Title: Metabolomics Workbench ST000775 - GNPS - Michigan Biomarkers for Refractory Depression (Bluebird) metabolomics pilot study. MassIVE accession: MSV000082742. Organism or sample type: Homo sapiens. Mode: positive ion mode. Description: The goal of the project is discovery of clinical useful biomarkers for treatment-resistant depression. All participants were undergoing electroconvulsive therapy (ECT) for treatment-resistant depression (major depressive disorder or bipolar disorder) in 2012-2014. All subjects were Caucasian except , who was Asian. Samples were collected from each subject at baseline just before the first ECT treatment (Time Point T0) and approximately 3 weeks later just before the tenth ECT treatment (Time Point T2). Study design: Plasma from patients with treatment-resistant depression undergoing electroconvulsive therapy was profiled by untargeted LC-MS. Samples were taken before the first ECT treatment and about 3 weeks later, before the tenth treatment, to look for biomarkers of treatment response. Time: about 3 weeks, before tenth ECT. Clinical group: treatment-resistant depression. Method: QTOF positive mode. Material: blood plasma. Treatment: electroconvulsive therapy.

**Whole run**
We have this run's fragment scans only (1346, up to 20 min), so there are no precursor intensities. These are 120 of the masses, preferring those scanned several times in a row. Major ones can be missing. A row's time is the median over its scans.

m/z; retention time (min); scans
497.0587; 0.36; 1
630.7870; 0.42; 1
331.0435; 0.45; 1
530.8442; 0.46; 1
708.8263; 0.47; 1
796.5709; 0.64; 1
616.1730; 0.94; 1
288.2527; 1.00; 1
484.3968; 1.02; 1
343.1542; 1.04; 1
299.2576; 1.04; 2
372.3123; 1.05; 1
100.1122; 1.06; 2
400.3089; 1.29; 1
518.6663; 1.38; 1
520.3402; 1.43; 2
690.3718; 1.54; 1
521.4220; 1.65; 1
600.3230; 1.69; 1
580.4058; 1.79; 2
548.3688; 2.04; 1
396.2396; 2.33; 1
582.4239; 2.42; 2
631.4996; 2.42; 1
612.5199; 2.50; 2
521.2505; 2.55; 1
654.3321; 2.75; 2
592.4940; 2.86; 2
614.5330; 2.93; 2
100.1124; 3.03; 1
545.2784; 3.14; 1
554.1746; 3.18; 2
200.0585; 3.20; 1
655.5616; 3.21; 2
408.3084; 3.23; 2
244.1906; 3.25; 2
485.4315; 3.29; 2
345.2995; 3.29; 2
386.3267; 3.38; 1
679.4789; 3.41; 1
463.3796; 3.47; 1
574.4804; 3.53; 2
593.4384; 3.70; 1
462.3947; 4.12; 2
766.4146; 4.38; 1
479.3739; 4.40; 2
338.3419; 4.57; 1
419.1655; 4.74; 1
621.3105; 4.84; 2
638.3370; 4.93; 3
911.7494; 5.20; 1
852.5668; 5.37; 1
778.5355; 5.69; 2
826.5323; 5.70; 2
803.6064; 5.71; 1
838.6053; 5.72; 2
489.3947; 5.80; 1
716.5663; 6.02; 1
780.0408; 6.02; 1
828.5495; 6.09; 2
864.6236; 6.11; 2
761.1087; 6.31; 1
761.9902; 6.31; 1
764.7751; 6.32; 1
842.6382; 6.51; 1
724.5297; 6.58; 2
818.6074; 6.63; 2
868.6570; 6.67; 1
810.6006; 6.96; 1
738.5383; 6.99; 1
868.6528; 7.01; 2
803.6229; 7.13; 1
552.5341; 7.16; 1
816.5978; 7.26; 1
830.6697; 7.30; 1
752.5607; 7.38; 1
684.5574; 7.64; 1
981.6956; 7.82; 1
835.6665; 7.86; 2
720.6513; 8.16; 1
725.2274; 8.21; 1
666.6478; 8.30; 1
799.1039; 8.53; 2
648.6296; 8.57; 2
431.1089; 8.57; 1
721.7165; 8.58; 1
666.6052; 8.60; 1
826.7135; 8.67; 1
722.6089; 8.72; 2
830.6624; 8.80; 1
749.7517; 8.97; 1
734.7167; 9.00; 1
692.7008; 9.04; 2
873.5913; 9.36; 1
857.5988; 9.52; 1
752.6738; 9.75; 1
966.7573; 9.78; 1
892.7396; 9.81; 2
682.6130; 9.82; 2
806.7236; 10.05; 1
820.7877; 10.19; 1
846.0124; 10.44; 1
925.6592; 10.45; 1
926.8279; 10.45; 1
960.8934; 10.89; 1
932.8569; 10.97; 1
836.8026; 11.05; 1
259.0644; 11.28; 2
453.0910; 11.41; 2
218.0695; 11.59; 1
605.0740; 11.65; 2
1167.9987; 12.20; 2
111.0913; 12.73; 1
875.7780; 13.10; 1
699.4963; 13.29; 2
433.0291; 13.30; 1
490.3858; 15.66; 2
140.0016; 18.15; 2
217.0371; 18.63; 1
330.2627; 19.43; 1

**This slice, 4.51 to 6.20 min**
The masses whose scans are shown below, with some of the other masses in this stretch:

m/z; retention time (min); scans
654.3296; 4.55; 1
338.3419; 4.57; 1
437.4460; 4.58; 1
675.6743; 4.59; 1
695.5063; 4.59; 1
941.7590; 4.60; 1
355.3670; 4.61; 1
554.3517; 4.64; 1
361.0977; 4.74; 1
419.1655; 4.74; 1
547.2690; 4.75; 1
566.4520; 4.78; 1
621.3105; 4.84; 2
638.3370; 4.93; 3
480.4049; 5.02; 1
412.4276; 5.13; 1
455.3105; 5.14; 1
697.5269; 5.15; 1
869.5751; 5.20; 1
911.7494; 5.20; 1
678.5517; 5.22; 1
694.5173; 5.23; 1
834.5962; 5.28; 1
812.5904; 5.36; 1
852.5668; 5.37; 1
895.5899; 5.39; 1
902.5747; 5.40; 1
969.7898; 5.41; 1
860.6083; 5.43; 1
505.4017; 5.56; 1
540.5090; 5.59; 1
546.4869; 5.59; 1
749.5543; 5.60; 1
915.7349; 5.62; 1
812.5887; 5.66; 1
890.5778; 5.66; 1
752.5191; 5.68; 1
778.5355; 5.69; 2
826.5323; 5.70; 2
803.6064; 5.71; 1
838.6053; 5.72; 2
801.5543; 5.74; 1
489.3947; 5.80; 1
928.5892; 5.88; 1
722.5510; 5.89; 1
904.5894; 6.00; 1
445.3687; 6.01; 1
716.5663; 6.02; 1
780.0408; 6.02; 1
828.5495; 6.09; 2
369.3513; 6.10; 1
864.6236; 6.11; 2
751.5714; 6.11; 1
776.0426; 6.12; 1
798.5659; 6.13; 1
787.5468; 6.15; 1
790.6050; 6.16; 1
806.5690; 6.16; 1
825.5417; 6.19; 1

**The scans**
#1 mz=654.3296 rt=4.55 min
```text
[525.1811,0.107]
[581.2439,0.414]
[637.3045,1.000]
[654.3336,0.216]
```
[M+NH4]+ of C33H50O8P2; best candidate, uncertain: CC(C)(C)c1ccc(OP2(=O)OCC3(CO2)COP(=O)(Oc2ccc(C(C)(C)C)cc2C(C)(C)C)OC3)c(C(C)(C)C)c1.
Annotated peaks: 525.1811 C25H35O8P2+; 581.2439 C29H43O8P2+; 637.3045 C33H51O8P2+; 654.3336 precursor
Ranked candidates for C33H50O8P2 [M+NH4]+: CC(C)(C)c1ccc(OP2(=O)OCC3(CO2)COP(=O)(Oc2ccc(C(C)(C)C)cc2C(C)(C)C)OC3)c(C(C)(C)C)c1 0.63; something else 0.37

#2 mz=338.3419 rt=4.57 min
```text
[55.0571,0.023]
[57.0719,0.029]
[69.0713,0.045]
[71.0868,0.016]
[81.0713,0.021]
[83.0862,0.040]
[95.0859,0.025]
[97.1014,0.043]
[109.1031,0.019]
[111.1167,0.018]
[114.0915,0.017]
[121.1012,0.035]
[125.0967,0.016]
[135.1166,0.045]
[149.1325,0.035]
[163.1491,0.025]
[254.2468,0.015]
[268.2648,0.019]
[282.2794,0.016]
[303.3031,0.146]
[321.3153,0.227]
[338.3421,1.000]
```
The ion is C22H44NO+.
Annotated peaks: 69.0713 C5H9+; 71.0868 C5H11+; 83.0862 C6H11+; 95.0859 C7H11+; 97.1014 C7H13+; 111.1167 C8H15+; 114.0915 C6H12NO+; 121.1012 C9H13+; 125.0967 C8H13O+; 135.1166 C10H15+; 149.1325 C11H17+; 163.1491 C12H19+; 268.2648 C17H34NO+; 282.2794 C18H36NO+; 321.3153 C22H41O+; 338.3421 precursor

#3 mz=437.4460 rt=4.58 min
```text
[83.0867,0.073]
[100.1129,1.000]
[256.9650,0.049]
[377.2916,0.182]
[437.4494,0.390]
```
C28H57N2O+; most likely C28H56N2O as [M+H]+. No structure assigned.
Annotated peaks: 83.0867 C6H11+; 100.1129 C6H14N+; 437.4494 precursor

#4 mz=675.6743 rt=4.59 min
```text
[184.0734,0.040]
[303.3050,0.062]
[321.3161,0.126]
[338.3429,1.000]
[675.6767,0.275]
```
The ion is C44H87N2O2+.
Annotated peaks: 303.3050 C22H39+; 321.3161 C22H41O+; 338.3429 C22H44NO+; 675.6767 precursor

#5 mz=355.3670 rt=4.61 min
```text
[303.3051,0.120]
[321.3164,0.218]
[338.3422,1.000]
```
Ion formula probably C22H47N2O+.
Annotated peaks: 338.3422 C22H44NO+

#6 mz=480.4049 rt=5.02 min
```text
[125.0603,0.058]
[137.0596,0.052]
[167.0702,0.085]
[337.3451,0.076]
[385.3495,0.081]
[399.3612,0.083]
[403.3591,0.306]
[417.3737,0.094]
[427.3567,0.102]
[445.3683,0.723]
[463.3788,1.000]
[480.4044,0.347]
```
The ion is C29H54NO4+.
Annotated peaks: 125.0603 C7H9O2+; 137.0596 C8H9O2+; 167.0702 C9H11O3+; 385.3495 C27H45O+; 399.3612 C28H47O+; 403.3591 C27H47O2+; 417.3737 C28H49O2+; 427.3567 C29H47O2+; 445.3683 C29H49O3+; 463.3788 C29H51O4+; 480.4044 precursor

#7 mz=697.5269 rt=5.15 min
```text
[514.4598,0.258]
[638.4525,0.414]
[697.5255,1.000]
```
Lipid SM 32:1;O2 (C37H75N2O6P, [M+Na]+); chains and positions are not fixed.
Annotated peaks: 514.4598 C32H61NNaO2+; 638.4525 C34H66NNaO6P+; 697.5255 precursor

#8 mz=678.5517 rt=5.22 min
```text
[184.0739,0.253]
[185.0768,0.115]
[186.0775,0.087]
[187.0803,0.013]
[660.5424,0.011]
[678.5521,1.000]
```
Candidate ion formulas, none certain: C36H77N3O6P+ 0.29.

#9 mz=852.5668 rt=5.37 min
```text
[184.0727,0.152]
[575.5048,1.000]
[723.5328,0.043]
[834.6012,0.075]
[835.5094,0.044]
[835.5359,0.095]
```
C43H83NO13P+; most likely C43H79O13P as [M+NH4]+. No structure assigned.
Annotated peaks: 575.5048 C37H67O4+; 835.5359 C43H80O13P+

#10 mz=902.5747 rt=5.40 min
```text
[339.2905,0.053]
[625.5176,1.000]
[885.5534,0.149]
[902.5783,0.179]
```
C47H85NO13P+; most likely C47H81O13P as [M+NH4]+. No structure assigned.
Annotated peaks: 339.2905 C21H39O3+; 885.5534 C47H82O13P+; 902.5783 precursor

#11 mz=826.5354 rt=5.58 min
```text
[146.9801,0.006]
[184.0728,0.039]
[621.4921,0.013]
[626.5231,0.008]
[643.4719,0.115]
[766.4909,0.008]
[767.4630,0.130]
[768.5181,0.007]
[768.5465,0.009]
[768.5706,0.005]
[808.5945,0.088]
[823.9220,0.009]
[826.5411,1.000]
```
C46H78NNaO8P+; most likely C46H78NO8P as [M+Na]+. No structure assigned. Likely class: Glycerophospholipids.
Annotated peaks: 767.4630 C43H69NaO8P+; 826.5411 precursor

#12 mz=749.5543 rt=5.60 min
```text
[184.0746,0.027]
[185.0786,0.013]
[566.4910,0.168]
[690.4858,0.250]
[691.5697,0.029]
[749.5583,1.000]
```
C41H79N2NaO6P+; most likely C41H79N2O6P as [M+Na]+. No structure assigned.
Annotated peaks: 690.4858 C38H70NNaO6P+; 749.5583 precursor

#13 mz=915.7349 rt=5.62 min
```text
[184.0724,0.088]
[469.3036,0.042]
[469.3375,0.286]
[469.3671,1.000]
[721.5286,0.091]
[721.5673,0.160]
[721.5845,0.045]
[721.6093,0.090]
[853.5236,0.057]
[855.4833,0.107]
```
Ion formula probably C58H100NaO6+. Another ion of the same compound would help confirm this.
Annotated peaks: 721.6093 C46H82NaO4+

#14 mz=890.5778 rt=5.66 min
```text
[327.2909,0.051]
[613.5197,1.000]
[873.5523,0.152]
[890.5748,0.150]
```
C46H85NO13P+; most likely C46H81O13P as [M+NH4]+. No structure assigned.
Annotated peaks: 327.2909 C20H39O3+; 613.5197 C40H69O4+; 873.5523 C46H82O13P+; 890.5748 precursor

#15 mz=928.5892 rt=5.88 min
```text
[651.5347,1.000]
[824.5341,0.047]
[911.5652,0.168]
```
Level 3: PI 40:6 | C49H83O13P | [M+NH4]+.
Annotated peaks: 911.5652 C49H84O13P+

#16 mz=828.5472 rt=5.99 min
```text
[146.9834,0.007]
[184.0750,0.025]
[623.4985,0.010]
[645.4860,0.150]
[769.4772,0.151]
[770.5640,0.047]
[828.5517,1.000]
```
C46H80NNaO8P+; most likely C46H80NO8P as [M+Na]+. No structure assigned.
Annotated peaks: 146.9834 C2H5NaO4P+; 769.4772 C43H71NaO8P+; 828.5517 precursor

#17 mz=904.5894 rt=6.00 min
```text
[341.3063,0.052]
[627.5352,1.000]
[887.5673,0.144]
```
C47H87NO13P+; most likely C47H83O13P as [M+NH4]+. No structure assigned. Likely class: Glycerophospholipids.
Annotated peaks: 341.3063 C21H41O3+; 627.5352 C41H71O4+; 887.5673 C47H84O13P+

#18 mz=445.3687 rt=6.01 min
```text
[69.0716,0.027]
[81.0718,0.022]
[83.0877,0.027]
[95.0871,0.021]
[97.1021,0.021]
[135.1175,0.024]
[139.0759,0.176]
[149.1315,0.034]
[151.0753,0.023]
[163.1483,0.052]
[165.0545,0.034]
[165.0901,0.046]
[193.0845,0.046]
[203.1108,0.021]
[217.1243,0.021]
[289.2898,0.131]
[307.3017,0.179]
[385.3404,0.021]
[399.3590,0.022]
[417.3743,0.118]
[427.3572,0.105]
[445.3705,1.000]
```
The ion is C29H49O3+.
Annotated peaks: 97.1021 C7H13+; 135.1175 C10H15+; 139.0759 C8H11O2+; 151.0753 C9H11O2+; 163.1483 C12H19+; 165.0545 C9H9O3+; 217.1243 C14H17O2+; 289.2898 C21H37+; 307.3017 C21H39O+; 417.3743 C28H49O2+; 427.3572 C29H47O2+; 445.3705 precursor

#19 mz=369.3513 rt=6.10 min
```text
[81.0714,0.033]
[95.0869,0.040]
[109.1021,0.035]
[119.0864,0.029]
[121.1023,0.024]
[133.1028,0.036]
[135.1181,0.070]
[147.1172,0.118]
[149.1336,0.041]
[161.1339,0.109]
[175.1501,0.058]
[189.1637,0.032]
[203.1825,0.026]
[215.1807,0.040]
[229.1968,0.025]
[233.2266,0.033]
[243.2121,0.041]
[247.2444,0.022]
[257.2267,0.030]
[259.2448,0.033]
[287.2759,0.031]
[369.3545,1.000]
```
The ion is C27H45+.
Annotated peaks: 95.0869 C7H11+; 109.1021 C8H13+; 119.0864 C9H11+; 121.1023 C9H13+; 133.1028 C10H13+; 135.1181 C10H15+; 147.1172 C11H15+; 149.1336 C11H17+; 161.1339 C12H17+; 189.1637 C14H21+; 215.1807 C16H23+; 229.1968 C17H25+; 233.2266 C17H29+; 243.2121 C18H27+; 247.2444 C18H31+; 257.2267 C19H29+; 259.2448 C19H31+; 287.2759 C21H35+; 369.3545 precursor

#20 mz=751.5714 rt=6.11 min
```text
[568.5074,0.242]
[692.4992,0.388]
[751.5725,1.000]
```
Lipid SM 36:2;O2 (C41H81N2O6P, [M+Na]+); chains and positions are not fixed.
Annotated peaks: 692.4992 C38H72NNaO6P+; 751.5725 precursor

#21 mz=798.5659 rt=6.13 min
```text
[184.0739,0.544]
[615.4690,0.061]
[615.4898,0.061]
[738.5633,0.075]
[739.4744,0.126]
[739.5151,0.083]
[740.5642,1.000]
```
C44H81NO9P+; most likely C44H80NO9P as [M+H]+. No structure assigned.
Annotated peaks: 184.0739 C5H15NO4P+; 615.4898 C39H68O3P+; 740.5642 C42H79NO7P+

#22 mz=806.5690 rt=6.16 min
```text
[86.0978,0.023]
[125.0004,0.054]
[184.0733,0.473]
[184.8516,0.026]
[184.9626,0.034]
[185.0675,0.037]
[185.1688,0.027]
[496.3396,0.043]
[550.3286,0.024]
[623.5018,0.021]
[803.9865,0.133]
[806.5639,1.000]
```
Appears at about the same time as scan 16, and the two masses fit one molecule, C46H80NO8P, as [M+Na]+ there and [M+H]+ here. Lipid: PC 38:6 (C46H80NO8P, [M+H]+).
Annotated peaks: 86.0978 C5H12N+; 125.0004 C2H6O4P+; 184.0733 C5H15NO4P+; 496.3396 C24H51NO7P+; 550.3286 C30H49NO6P+; 806.5639 precursor

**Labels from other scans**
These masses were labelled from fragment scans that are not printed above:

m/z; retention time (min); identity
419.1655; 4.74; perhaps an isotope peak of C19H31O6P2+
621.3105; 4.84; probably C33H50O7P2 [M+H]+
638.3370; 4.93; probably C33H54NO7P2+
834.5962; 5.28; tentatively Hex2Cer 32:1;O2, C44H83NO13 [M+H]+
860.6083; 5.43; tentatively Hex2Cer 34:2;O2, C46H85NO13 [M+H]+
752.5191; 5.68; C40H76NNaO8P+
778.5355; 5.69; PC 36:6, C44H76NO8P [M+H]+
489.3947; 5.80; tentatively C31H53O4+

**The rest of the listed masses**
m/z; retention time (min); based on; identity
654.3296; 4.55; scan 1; tentatively CC(C)(C)c1ccc(OP2(=O)OCC3(CO2)COP(=O)(Oc2ccc(C(C)(C)C)cc2C(C)(C)C)OC3)c(C(C)(C)C)c1, C33H50O8P2 [M+NH4]+, usually a lab contaminant
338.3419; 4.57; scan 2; C22H44NO+
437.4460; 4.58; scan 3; probably C28H56N2O [M+H]+
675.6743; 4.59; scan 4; C44H87N2O2+
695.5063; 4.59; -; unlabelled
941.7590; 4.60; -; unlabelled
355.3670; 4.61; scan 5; tentatively C22H47N2O+
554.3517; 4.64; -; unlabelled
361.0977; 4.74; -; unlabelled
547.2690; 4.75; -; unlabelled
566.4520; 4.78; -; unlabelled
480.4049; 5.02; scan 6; C29H54NO4+
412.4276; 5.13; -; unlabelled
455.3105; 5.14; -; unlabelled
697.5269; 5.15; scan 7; SM 32:1;O2, C37H75N2O6P [M+Na]+
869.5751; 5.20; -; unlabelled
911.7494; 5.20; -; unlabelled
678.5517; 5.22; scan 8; unlabelled
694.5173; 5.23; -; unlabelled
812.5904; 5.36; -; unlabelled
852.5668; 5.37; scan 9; probably C43H79O13P [M+NH4]+
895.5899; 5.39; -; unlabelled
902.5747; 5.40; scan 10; probably C47H81O13P [M+NH4]+
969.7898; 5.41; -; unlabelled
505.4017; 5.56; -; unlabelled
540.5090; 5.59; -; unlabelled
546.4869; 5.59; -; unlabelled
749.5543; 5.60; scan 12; probably C41H79N2O6P [M+Na]+
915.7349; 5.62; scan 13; tentatively C58H100NaO6+
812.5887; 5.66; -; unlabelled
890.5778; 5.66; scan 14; probably C46H81O13P [M+NH4]+
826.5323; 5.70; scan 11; probably C46H78NO8P [M+Na]+
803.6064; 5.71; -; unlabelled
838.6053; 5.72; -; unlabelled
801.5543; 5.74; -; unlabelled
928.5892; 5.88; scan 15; PI 40:6, C49H83O13P [M+NH4]+
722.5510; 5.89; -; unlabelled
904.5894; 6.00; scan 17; probably C47H83O13P [M+NH4]+
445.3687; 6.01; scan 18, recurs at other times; C29H49O3+ (perhaps background, or a peak's tail)
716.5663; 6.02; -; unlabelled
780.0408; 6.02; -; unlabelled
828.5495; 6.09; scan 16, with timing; probably [M+Na]+ of the molecule that gives 806.5690 (PC 38:6)
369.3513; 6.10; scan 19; C27H45+
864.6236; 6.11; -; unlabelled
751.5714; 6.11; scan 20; SM 36:2;O2, C41H81N2O6P [M+Na]+
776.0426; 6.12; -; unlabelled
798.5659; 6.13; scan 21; probably C44H80NO9P [M+H]+
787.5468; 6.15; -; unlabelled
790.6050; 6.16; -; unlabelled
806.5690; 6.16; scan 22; PC 38:6, C46H80NO8P [M+H]+
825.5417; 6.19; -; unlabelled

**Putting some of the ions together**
- At 6.16 min, 2 masses probably come from one molecule, PC 38:6 (C46H80NO8P): 806.5690 [M+H]+ and 828.5495 [M+Na]+.